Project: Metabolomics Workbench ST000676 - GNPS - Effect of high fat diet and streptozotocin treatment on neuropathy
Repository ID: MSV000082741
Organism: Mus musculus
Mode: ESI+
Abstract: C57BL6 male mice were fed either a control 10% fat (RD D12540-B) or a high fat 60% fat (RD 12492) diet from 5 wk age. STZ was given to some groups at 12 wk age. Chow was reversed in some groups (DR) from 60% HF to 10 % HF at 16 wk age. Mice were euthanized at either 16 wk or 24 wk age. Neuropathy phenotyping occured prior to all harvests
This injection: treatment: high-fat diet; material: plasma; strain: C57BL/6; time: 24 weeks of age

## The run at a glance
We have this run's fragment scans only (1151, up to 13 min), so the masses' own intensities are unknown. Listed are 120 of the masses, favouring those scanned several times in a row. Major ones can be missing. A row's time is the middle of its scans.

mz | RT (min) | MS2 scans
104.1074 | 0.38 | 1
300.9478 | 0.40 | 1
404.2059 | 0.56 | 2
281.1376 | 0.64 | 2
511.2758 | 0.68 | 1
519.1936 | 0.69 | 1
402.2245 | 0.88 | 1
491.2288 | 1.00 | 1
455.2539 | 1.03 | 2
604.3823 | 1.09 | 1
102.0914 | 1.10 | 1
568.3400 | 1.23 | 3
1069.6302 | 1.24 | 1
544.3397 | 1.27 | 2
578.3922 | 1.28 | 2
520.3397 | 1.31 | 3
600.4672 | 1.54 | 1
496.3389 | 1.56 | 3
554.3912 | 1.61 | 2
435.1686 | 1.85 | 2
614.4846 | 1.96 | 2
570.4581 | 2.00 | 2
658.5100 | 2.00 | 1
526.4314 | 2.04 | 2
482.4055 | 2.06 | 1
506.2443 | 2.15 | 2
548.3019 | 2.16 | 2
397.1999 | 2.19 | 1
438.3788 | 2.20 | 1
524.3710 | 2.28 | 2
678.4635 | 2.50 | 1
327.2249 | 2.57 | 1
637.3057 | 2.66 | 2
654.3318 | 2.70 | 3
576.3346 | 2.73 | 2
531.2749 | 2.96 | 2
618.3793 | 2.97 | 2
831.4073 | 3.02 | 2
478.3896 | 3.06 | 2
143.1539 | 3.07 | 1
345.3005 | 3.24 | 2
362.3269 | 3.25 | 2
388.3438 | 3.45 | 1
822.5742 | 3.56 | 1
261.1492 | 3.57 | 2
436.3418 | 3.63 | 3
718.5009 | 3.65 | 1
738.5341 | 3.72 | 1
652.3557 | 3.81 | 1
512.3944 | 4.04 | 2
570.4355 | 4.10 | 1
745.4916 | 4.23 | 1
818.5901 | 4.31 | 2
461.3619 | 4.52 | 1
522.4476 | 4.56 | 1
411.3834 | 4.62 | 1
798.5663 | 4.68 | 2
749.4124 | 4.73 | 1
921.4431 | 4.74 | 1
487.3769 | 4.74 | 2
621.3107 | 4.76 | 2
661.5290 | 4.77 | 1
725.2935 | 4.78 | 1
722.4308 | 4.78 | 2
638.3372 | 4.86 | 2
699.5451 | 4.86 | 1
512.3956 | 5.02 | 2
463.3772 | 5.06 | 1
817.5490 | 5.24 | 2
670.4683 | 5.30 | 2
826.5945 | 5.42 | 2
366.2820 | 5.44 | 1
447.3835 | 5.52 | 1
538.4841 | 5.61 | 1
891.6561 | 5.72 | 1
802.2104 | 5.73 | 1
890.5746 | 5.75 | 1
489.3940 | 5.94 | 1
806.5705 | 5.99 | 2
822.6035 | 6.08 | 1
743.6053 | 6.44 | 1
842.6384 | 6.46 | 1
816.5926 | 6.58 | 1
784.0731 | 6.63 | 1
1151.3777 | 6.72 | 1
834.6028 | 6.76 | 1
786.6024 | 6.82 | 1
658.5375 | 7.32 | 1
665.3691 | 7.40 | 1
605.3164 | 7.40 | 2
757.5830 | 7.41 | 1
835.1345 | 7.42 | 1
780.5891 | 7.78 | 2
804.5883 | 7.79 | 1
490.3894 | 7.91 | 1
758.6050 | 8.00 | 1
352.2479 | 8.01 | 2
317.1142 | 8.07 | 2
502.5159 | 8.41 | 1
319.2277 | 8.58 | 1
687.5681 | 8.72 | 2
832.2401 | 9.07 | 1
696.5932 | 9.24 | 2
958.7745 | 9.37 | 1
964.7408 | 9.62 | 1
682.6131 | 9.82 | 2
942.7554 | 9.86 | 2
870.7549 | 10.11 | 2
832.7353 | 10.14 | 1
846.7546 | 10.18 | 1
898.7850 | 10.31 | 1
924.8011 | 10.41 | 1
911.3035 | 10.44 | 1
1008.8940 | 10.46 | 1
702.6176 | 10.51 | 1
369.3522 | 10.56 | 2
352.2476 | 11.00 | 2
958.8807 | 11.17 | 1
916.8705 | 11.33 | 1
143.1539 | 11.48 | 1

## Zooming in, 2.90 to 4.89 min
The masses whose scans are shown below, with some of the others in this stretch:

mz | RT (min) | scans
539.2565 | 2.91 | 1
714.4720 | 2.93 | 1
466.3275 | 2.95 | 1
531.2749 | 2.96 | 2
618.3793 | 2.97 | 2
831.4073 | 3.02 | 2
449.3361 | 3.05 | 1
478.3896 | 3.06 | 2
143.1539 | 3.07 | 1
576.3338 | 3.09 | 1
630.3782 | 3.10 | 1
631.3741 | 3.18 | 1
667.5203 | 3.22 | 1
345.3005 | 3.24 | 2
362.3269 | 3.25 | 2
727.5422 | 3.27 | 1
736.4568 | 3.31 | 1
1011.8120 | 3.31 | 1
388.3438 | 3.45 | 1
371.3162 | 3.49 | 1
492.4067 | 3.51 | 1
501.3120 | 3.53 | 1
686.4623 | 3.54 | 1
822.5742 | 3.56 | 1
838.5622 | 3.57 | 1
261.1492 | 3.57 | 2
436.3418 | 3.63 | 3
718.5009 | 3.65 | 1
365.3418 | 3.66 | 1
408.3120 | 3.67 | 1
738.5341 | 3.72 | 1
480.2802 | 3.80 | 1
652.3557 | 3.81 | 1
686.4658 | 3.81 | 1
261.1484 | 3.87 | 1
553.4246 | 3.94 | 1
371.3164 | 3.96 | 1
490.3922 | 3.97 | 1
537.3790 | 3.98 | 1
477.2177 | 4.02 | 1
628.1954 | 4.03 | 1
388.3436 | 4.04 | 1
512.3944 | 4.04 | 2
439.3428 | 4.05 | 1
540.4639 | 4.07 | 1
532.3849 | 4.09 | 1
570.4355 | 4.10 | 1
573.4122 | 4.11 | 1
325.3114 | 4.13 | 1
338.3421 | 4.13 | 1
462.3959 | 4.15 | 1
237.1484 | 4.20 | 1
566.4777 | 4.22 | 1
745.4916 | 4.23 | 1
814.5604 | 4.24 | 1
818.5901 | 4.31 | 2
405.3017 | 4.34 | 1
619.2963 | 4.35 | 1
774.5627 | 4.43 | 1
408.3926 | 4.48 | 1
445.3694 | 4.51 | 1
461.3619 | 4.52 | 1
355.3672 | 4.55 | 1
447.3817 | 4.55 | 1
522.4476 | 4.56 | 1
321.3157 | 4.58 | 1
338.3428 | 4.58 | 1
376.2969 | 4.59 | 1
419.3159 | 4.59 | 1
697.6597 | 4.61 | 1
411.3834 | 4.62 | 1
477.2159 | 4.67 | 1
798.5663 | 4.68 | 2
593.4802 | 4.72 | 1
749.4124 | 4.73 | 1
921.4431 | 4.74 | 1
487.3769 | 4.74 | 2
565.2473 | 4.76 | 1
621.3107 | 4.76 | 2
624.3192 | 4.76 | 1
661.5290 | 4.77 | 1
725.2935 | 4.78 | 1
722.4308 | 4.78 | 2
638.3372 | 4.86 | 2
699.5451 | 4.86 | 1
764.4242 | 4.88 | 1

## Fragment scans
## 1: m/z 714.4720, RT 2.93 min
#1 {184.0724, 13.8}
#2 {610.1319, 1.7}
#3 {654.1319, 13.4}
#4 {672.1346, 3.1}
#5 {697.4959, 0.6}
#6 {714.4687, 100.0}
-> Ion C38H69NO9P+, likely [M+H]+ of C38H68NO9P; structure open.

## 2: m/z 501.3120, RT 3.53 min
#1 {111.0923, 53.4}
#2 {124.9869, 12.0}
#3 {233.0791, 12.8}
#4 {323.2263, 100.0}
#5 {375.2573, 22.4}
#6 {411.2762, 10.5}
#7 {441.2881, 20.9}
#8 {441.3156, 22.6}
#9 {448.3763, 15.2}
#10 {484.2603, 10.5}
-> Neutral losses: C2H4O2 to 441.2881. Small ions: 111.0923 C6H11N2+. Formula: undetermined. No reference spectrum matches.

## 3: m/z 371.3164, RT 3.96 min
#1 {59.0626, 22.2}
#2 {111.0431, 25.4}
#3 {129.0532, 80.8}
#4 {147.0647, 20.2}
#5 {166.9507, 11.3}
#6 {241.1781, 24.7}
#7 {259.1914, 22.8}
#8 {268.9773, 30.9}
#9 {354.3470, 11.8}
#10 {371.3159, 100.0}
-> Composition C22H43O4+; not identified further. A better scan would help confirm this.

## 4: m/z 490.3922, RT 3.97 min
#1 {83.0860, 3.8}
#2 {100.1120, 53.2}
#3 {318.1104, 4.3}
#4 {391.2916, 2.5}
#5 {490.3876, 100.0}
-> Ion C30H52NO4+, likely [M+H]+ of C30H51NO4; structure open. Class: Steroids and steroid derivatives. A better scan would help confirm this.
Peak formulas, by exact mass:
- 490.3876 C30H52NO4+ precursor
- 100.1120 C6H14N+
- 83.0860 C6H11+

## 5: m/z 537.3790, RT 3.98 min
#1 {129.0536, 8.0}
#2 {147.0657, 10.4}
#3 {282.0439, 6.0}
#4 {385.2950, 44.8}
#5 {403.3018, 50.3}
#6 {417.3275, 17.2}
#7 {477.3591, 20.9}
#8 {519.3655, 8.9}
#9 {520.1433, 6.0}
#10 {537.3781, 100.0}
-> Neutral losses: H2O to 519.3655, C2H4O2 to 477.3591. Formula: undetermined. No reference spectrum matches.

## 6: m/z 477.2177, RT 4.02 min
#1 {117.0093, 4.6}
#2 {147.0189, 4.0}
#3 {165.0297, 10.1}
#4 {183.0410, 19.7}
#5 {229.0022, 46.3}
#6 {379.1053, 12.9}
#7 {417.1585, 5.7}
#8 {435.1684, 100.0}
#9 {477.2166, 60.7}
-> Best ion formula, uncertain: C22H39O7P2+. Class: Benzene and substituted derivatives.
Peak formulas, by exact mass:
- 477.2166 C22H39O7P2+ precursor
- 435.1684 C19H33O7P2+
- 417.1585 C19H31O6P2+
- 379.1053 C15H25O7P2+
- 229.0022 C5H11O6P2+
- 165.0297 C5H10O4P+

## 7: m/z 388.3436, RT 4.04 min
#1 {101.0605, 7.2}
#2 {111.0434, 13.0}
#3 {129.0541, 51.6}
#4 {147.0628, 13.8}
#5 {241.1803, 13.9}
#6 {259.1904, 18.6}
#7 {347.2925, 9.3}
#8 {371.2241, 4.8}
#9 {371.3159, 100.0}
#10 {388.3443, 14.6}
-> [M+NH4]+ of C22H42O4, probably Di(2-ethylhexyl) adipate, CCCCC(CC)COC(=O)CCCCC(=O)OCC(CC)CCCC.
Ranked candidates for C22H42O4 [M+NH4]+:
- Di(2-ethylhexyl) adipate, CCCCC(CC)COC(=O)CCCCC(=O)OCC(CC)CCCC 85%
- Dioctyl adipate, CCCCCCCCOC(=O)CCCCC(=O)OCCCCCCCC 7%
- not listed 8%
Peak formulas, by exact mass:
- 388.3443 C22H46NO4+ precursor
- 371.3159 C22H43O4+
- 259.1904 C14H27O4+ (piece *OC(=O)CCCCC(=O)OCC(CC)CCCC)
- 129.0541 C6H9O3+
- 111.0434 C6H7O2+
- 101.0605 C5H9O2+

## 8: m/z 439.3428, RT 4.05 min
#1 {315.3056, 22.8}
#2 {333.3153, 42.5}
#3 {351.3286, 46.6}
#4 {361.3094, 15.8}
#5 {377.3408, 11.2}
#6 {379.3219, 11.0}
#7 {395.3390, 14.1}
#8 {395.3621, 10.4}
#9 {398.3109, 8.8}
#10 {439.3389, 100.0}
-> Best ion formula, uncertain: C26H47O5+. A better scan would help confirm this.
Peak formulas, by exact mass:
- 439.3389 C26H47O5+ precursor
- 379.3219 C24H43O3+
- 377.3408 C25H45O2+
- 361.3094 C24H41O2+
- 333.3153 C23H41O+
- 315.3056 C23H39+

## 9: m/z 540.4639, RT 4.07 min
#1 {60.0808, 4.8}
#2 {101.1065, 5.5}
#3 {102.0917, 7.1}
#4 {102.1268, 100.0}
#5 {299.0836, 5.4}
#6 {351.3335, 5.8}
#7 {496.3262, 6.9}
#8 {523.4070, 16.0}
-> Small ions: 102.1268 C6H16N+, 102.0917 C5H12NO+, 101.1065 C5H13N2+. Formula: undetermined. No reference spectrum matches.

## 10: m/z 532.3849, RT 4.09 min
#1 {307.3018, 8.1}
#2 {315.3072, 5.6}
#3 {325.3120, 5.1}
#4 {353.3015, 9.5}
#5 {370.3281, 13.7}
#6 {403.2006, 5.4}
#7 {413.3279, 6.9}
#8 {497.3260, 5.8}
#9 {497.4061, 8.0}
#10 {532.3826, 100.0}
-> Formula: undetermined. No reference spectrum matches.

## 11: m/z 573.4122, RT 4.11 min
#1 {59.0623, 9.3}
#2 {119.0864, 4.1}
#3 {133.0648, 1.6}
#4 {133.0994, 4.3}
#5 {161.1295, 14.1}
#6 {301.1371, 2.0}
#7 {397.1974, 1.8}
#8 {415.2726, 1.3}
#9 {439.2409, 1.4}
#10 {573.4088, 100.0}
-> Small ions: 119.0864 C9H11+. Formula: undetermined. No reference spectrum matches.

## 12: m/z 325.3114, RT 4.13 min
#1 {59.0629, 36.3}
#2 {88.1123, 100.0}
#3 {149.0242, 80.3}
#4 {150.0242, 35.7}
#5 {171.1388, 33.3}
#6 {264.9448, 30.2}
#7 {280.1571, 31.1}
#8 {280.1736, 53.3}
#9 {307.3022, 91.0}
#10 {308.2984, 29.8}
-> Best ion formula, uncertain: C21H41O2+. A better scan would help confirm this.

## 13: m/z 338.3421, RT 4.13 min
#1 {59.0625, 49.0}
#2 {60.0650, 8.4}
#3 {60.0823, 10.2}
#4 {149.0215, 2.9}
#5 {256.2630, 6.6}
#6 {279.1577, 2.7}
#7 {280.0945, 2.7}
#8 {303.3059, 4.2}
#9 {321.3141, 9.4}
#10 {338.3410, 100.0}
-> Composition C22H44NO+; not identified further. A better scan would help confirm this.

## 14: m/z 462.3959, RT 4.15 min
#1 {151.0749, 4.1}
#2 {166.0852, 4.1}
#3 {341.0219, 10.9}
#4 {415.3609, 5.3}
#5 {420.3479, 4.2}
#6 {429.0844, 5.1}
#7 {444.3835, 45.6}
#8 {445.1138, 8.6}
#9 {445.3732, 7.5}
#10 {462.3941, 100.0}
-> Neutral losses: H2O to 444.3835. Candidate ion formulas, none certain: C29H52NO3+, score 0.65; C26H56NO3S+, score 0.27. The first would be C29H51NO3 as [M+H]+. If C29H52NO3+: fragment formulas: 444.3835 C29H50NO2+, 420.3479 C26H46NO3+, 166.0852 C9H12NO2+, 151.0749 C9H11O2+. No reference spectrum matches.

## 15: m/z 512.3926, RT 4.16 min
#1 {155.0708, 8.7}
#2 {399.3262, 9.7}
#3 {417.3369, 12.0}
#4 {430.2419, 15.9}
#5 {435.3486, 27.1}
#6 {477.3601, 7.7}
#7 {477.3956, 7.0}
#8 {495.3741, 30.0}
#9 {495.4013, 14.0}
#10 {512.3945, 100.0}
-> Small ions: 155.0708 C8H11O3+. Formula: undetermined. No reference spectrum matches.

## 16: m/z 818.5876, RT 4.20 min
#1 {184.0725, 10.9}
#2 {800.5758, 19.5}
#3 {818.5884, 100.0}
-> Best ion formula, uncertain: C44H85NO10P+. Class: Glycerophospholipids.
Peak formulas, by exact mass:
- 818.5884 C44H85NO10P+ precursor
- 800.5758 C44H83NO9P+
- 184.0725 C5H15NO4P+

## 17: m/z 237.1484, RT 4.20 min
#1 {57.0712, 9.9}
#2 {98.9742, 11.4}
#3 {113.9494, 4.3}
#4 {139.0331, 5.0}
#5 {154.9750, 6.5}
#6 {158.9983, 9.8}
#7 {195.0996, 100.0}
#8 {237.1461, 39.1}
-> Best ion formula, uncertain: C14H21O3+. The call may need more than this one scan.

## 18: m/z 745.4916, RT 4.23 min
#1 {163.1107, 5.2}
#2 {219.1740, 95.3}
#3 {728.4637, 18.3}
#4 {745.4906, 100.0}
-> [M+NH4]+ of C44H61N3O6; best candidate, uncertain: CC(C)(C)c1cc(Cn2c(=O)n(Cc3cc(C(C)(C)C)c(O)c(C(C)(C)C)c3)c(=O)n(Cc3cc(C(C)(C)C)c(O)c(C(C)(C)C)c3)c2=O)ccc1O. Class: Benzene and substituted derivatives.
Ranked candidates for C44H61N3O6 [M+NH4]+:
- CC(C)(C)c1cc(Cn2c(=O)n(Cc3cc(C(C)(C)C)c(O)c(C(C)(C)C)c3)c(=O)n(Cc3cc(C(C)(C)C)c(O)c(C(C)(C)C)c3)c2=O)ccc1O 67%
- not listed 33%
Peak formulas, by exact mass:
- 745.4906 C44H65N4O6+ precursor
- 728.4637 C44H62N3O6+
- 219.1740 C15H23O+
- 163.1107 C11H15O+

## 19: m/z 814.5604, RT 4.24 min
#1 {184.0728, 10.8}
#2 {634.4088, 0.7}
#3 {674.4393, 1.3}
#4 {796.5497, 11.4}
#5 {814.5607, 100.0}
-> Ion C44H81NO10P+, likely [M+H]+ of C44H80NO10P; structure open. Class: Glycerophospholipids.
Peak formulas, by exact mass:
- 814.5607 C44H81NO10P+ precursor
- 796.5497 C44H79NO9P+
- 674.4393 C35H65NO9P+
- 634.4088 C32H61NO9P+
- 184.0728 C5H15NO4P+

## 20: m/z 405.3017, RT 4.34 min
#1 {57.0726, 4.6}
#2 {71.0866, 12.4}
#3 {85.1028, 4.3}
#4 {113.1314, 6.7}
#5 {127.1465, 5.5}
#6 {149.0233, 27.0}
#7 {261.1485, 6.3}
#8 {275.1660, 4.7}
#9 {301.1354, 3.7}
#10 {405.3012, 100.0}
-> Composition C25H41O4+; not identified further. A better scan would help confirm this.

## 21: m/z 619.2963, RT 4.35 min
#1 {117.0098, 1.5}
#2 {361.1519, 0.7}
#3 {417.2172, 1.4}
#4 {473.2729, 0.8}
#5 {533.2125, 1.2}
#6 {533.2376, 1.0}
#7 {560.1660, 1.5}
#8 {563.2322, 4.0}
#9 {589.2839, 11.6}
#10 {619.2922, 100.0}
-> Neutral losses: CH2O to 589.2839, C4H8 to 563.2322. Formula: undetermined. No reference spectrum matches.

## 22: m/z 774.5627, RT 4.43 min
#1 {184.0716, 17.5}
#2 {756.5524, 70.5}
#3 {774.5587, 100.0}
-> Tentatively the lipid PS O-36:2 (C42H80NO9P, [M+H]+).
Peak formulas, by exact mass:
- 774.5587 C42H81NO9P+ precursor
- 756.5524 C42H79NO8P+

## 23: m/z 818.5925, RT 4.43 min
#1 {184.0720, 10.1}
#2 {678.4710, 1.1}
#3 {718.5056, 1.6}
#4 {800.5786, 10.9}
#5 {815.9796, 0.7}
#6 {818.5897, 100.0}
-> Ion C44H85NO10P+, likely [M+H]+ of C44H84NO10P; structure open.
Peak formulas, by exact mass:
- 818.5897 C44H85NO10P+ precursor
- 800.5786 C44H83NO9P+
- 678.4710 C35H69NO9P+
- 184.0720 C5H15NO4P+

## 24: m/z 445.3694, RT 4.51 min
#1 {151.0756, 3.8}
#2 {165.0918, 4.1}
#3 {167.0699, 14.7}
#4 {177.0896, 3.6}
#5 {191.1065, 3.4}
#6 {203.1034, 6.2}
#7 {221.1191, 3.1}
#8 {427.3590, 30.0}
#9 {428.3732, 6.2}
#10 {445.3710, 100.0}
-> Neutral losses: H2O to 427.3590. Candidate ion formulas, none certain: C29H49O3+, score 0.91. If C29H49O3+: assigned ions: 427.3590 C29H47O2+, 191.1065 C12H15O2+, 177.0896 C11H13O2+, 167.0699 C9H11O3+, 165.0918 C10H13O2+, 151.0756 C9H11O2+. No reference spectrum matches.

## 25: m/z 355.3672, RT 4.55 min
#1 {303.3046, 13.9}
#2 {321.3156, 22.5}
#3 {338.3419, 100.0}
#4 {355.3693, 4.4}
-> Best ion formula, uncertain: C22H47N2O+.
Peak formulas, by exact mass:
- 355.3693 C22H47N2O+ precursor
- 338.3419 C22H44NO+

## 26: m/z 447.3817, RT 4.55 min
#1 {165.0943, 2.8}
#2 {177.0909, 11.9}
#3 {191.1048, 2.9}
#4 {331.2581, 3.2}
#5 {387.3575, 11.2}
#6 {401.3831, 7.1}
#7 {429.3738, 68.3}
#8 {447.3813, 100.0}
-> Candidate ion formulas, none certain: C29H51O3+, score 0.92. The first would be C29H50O3 as [M+H]+. If C29H51O3+: assigned ions: 429.3738 C29H49O2+, 177.0909 C11H13O2+. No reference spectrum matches.

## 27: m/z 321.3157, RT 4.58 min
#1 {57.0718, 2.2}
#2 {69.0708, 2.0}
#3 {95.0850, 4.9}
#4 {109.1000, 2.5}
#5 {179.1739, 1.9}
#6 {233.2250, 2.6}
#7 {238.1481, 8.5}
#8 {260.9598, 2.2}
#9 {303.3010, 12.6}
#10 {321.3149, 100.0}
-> Composition C22H41O+; not identified further.

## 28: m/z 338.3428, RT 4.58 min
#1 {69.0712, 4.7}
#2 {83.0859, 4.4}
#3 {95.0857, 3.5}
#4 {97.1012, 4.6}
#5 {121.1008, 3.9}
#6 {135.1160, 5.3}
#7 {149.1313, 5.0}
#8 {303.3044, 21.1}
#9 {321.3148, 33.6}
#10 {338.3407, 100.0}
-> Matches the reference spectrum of FA 22:1 amide: C22H43NO, ion [M+H]+.
Peak formulas, by exact mass:
- 338.3407 C22H44NO+ precursor
- 321.3148 C22H41O+
- 303.3044 C22H39+
- 149.1313 C11H17+
- 135.1160 C10H15+
- 121.1008 C9H13+
- 97.1012 C7H13+
- 95.0857 C7H11+
- 83.0859 C6H11+

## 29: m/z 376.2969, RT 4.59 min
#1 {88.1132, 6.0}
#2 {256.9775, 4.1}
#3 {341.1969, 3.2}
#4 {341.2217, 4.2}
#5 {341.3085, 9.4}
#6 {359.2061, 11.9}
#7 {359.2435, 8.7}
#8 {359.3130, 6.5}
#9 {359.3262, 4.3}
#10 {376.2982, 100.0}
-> Elutes with scan 28, and together they fit one molecule, C22H43NO, as [M+H]+ there and [M+K]+ here. That would make the ion C22H43KNO+.

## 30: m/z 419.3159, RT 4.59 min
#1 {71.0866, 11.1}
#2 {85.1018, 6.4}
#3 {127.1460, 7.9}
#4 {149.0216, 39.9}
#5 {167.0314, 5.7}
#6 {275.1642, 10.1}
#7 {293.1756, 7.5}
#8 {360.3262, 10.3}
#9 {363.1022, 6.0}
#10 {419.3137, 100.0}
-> Composition C26H43O4+; not identified further. A better scan would help confirm this.

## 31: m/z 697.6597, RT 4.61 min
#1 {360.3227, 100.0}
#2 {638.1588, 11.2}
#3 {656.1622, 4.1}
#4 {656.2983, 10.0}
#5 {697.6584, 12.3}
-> Comes out with scan 28, and the two masses fit one molecule, C22H43NO, as [M+H]+ there and [2M+Na]+ here. The ion is then C44H86N2NaO2+.
Peak formulas, by exact mass:
- 697.6584 C44H86N2NaO2+ precursor
- 360.3227 C22H43NNaO+

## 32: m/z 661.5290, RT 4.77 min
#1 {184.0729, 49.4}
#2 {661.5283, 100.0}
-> Level 3: SM 31:1;O2 | C36H73N2O6P | [M+H]+.
Peak formulas, by exact mass:
- 661.5283 C36H74N2O6P+ precursor
- 184.0729 C5H15NO4P+

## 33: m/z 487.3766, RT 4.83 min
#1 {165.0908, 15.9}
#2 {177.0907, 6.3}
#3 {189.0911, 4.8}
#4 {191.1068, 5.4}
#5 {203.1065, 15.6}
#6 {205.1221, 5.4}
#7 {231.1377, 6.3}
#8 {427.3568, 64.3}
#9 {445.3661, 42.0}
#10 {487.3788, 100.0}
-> Composition C31H51O4+; not identified further.
Peak formulas, by exact mass:
- 487.3788 C31H51O4+ precursor
- 445.3661 C29H49O3+
- 427.3568 C29H47O2+
- 231.1377 C15H19O2+
- 205.1221 C13H17O2+
- 203.1065 C13H15O2+
- 191.1068 C12H15O2+
- 189.0911 C12H13O2+
- 177.0907 C11H13O2+
- 165.0908 C10H13O2+

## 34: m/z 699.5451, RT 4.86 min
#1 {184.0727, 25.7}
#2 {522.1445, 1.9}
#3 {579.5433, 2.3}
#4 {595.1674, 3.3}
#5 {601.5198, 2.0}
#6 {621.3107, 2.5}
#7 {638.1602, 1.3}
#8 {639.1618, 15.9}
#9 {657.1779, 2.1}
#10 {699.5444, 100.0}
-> Level 3: SM 34:3;O2 | C39H75N2O6P | [M+H]+.
Peak formulas, by exact mass:
- 699.5444 C39H76N2O6P+ precursor
- 579.5433 C36H71N2O3+
- 184.0727 C5H15NO4P+

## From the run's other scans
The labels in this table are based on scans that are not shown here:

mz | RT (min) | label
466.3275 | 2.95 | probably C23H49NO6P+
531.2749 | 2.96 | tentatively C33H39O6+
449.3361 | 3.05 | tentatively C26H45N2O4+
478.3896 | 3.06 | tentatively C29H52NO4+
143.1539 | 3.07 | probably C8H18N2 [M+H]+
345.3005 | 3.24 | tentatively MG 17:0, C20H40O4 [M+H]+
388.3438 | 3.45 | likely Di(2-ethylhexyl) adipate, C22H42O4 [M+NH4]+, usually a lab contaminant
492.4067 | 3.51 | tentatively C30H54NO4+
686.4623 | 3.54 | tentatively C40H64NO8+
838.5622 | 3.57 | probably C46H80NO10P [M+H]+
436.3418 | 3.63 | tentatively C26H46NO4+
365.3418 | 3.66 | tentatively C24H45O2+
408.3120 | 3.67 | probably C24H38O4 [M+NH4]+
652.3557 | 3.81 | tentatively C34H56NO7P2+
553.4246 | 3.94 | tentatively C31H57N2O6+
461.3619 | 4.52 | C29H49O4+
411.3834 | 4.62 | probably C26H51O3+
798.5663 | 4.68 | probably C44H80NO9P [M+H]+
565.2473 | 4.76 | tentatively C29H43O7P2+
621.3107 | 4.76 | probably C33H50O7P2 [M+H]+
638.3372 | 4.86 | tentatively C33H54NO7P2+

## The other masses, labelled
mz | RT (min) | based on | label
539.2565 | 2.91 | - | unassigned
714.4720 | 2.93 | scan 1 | probably C38H68NO9P [M+H]+
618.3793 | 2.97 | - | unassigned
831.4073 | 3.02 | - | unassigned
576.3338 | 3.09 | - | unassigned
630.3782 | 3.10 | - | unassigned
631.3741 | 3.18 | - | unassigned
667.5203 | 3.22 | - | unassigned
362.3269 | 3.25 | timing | probably [M+NH4]+ of the molecule that gives 345.3005 (tentatively MG 17:0)
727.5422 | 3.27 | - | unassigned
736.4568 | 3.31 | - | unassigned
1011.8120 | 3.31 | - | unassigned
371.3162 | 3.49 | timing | probably [M+H]+ of the molecule that gives 388.3438 (likely Di(2-ethylhexyl) adipate), usually a lab contaminant
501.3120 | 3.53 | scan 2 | unassigned
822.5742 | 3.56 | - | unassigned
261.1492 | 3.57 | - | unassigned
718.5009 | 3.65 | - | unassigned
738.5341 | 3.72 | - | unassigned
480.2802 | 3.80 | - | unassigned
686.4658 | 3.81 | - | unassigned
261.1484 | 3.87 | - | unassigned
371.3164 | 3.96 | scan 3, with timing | probably [M+H]+ of the molecule that gives 388.3436 (likely Di(2-ethylhexyl) adipate), usually a lab contaminant
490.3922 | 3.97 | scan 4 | probably C30H51NO4 [M+H]+
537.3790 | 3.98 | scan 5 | unassigned
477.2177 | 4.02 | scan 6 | tentatively C22H39O7P2+
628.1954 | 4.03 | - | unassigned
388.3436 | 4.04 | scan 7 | likely Di(2-ethylhexyl) adipate, C22H42O4 [M+NH4]+, usually a lab contaminant
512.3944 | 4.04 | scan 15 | unassigned
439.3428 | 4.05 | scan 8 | tentatively C26H47O5+
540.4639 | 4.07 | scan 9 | unassigned
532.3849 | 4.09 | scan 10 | unassigned
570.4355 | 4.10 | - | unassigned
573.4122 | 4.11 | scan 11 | unassigned
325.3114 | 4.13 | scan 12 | tentatively C21H41O2+
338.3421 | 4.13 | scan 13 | probably C22H44NO+
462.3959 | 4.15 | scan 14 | unassigned
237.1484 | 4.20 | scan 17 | tentatively C14H21O3+
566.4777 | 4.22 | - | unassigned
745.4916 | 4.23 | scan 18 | tentatively CC(C)(C)c1cc(Cn2c(=O)n(Cc3cc(C(C)(C)C)c(O)c(C(C)(C)C)c3)c(=O)n(Cc3cc(C(C)(C)C)c(O)c(C(C)(C)C)c3)c2=O)ccc1O, C44H61N3O6 [M+NH4]+, usually a lab contaminant
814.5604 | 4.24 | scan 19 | probably C44H80NO10P [M+H]+
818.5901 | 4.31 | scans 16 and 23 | probably C44H84NO10P [M+H]+
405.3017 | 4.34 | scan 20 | probably C25H41O4+
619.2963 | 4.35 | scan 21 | unassigned
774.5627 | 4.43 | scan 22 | tentatively PS O-36:2, C42H80NO9P [M+H]+
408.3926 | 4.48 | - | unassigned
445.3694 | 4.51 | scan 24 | unassigned
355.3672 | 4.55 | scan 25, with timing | probably [M+NH4]+ of the molecule that gives 338.3428 (putatively FA 22:1 amide), usually a lab contaminant
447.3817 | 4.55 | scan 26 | unassigned
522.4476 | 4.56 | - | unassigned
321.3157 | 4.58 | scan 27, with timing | probably [M+H-NH3]+ of the molecule that gives 338.3428 (putatively FA 22:1 amide), usually a lab contaminant
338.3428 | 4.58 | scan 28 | putatively FA 22:1 amide, C22H43NO [M+H]+, usually a lab contaminant
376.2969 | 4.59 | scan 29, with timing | probably [M+K]+ of the molecule that gives 338.3428 (putatively FA 22:1 amide), usually a lab contaminant
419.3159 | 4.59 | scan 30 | probably C26H43O4+
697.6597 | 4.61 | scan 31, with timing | probably [2M+Na]+ of the molecule that gives 338.3428 (putatively FA 22:1 amide), usually a lab contaminant
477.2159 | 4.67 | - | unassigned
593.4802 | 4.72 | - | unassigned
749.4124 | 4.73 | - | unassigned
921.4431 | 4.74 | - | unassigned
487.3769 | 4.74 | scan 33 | C31H51O4+
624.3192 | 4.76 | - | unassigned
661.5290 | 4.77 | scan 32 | SM 31:1;O2, C36H73N2O6P [M+H]+
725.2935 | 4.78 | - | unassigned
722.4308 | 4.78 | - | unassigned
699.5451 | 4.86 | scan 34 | SM 34:3;O2, C39H75N2O6P [M+H]+
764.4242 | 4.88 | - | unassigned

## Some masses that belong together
- At 3.24 min, 2 masses probably come from one molecule, tentatively MG 17:0 (C20H40O4): 345.3005 [M+H]+ and 362.3269 [M+NH4]+.
- At 3.45 min, 2 masses probably come from one molecule, likely Di(2-ethylhexyl) adipate (C22H42O4), usually a lab contaminant: 388.3438 [M+NH4]+ and 371.3162 [M+H]+.
- At 4.04 min, 2 masses probably come from one molecule, likely Di(2-ethylhexyl) adipate (C22H42O4), usually a lab contaminant: 388.3436 [M+NH4]+ and 371.3164 [M+H]+.
- At 4.58 min, 5 masses probably come from one molecule, putatively FA 22:1 amide (C22H43NO), usually a lab contaminant: 338.3428 [M+H]+, 355.3672 [M+NH4]+, 376.2969 [M+K]+, 697.6597 [2M+Na]+ and 321.3157 [M+H-NH3]+.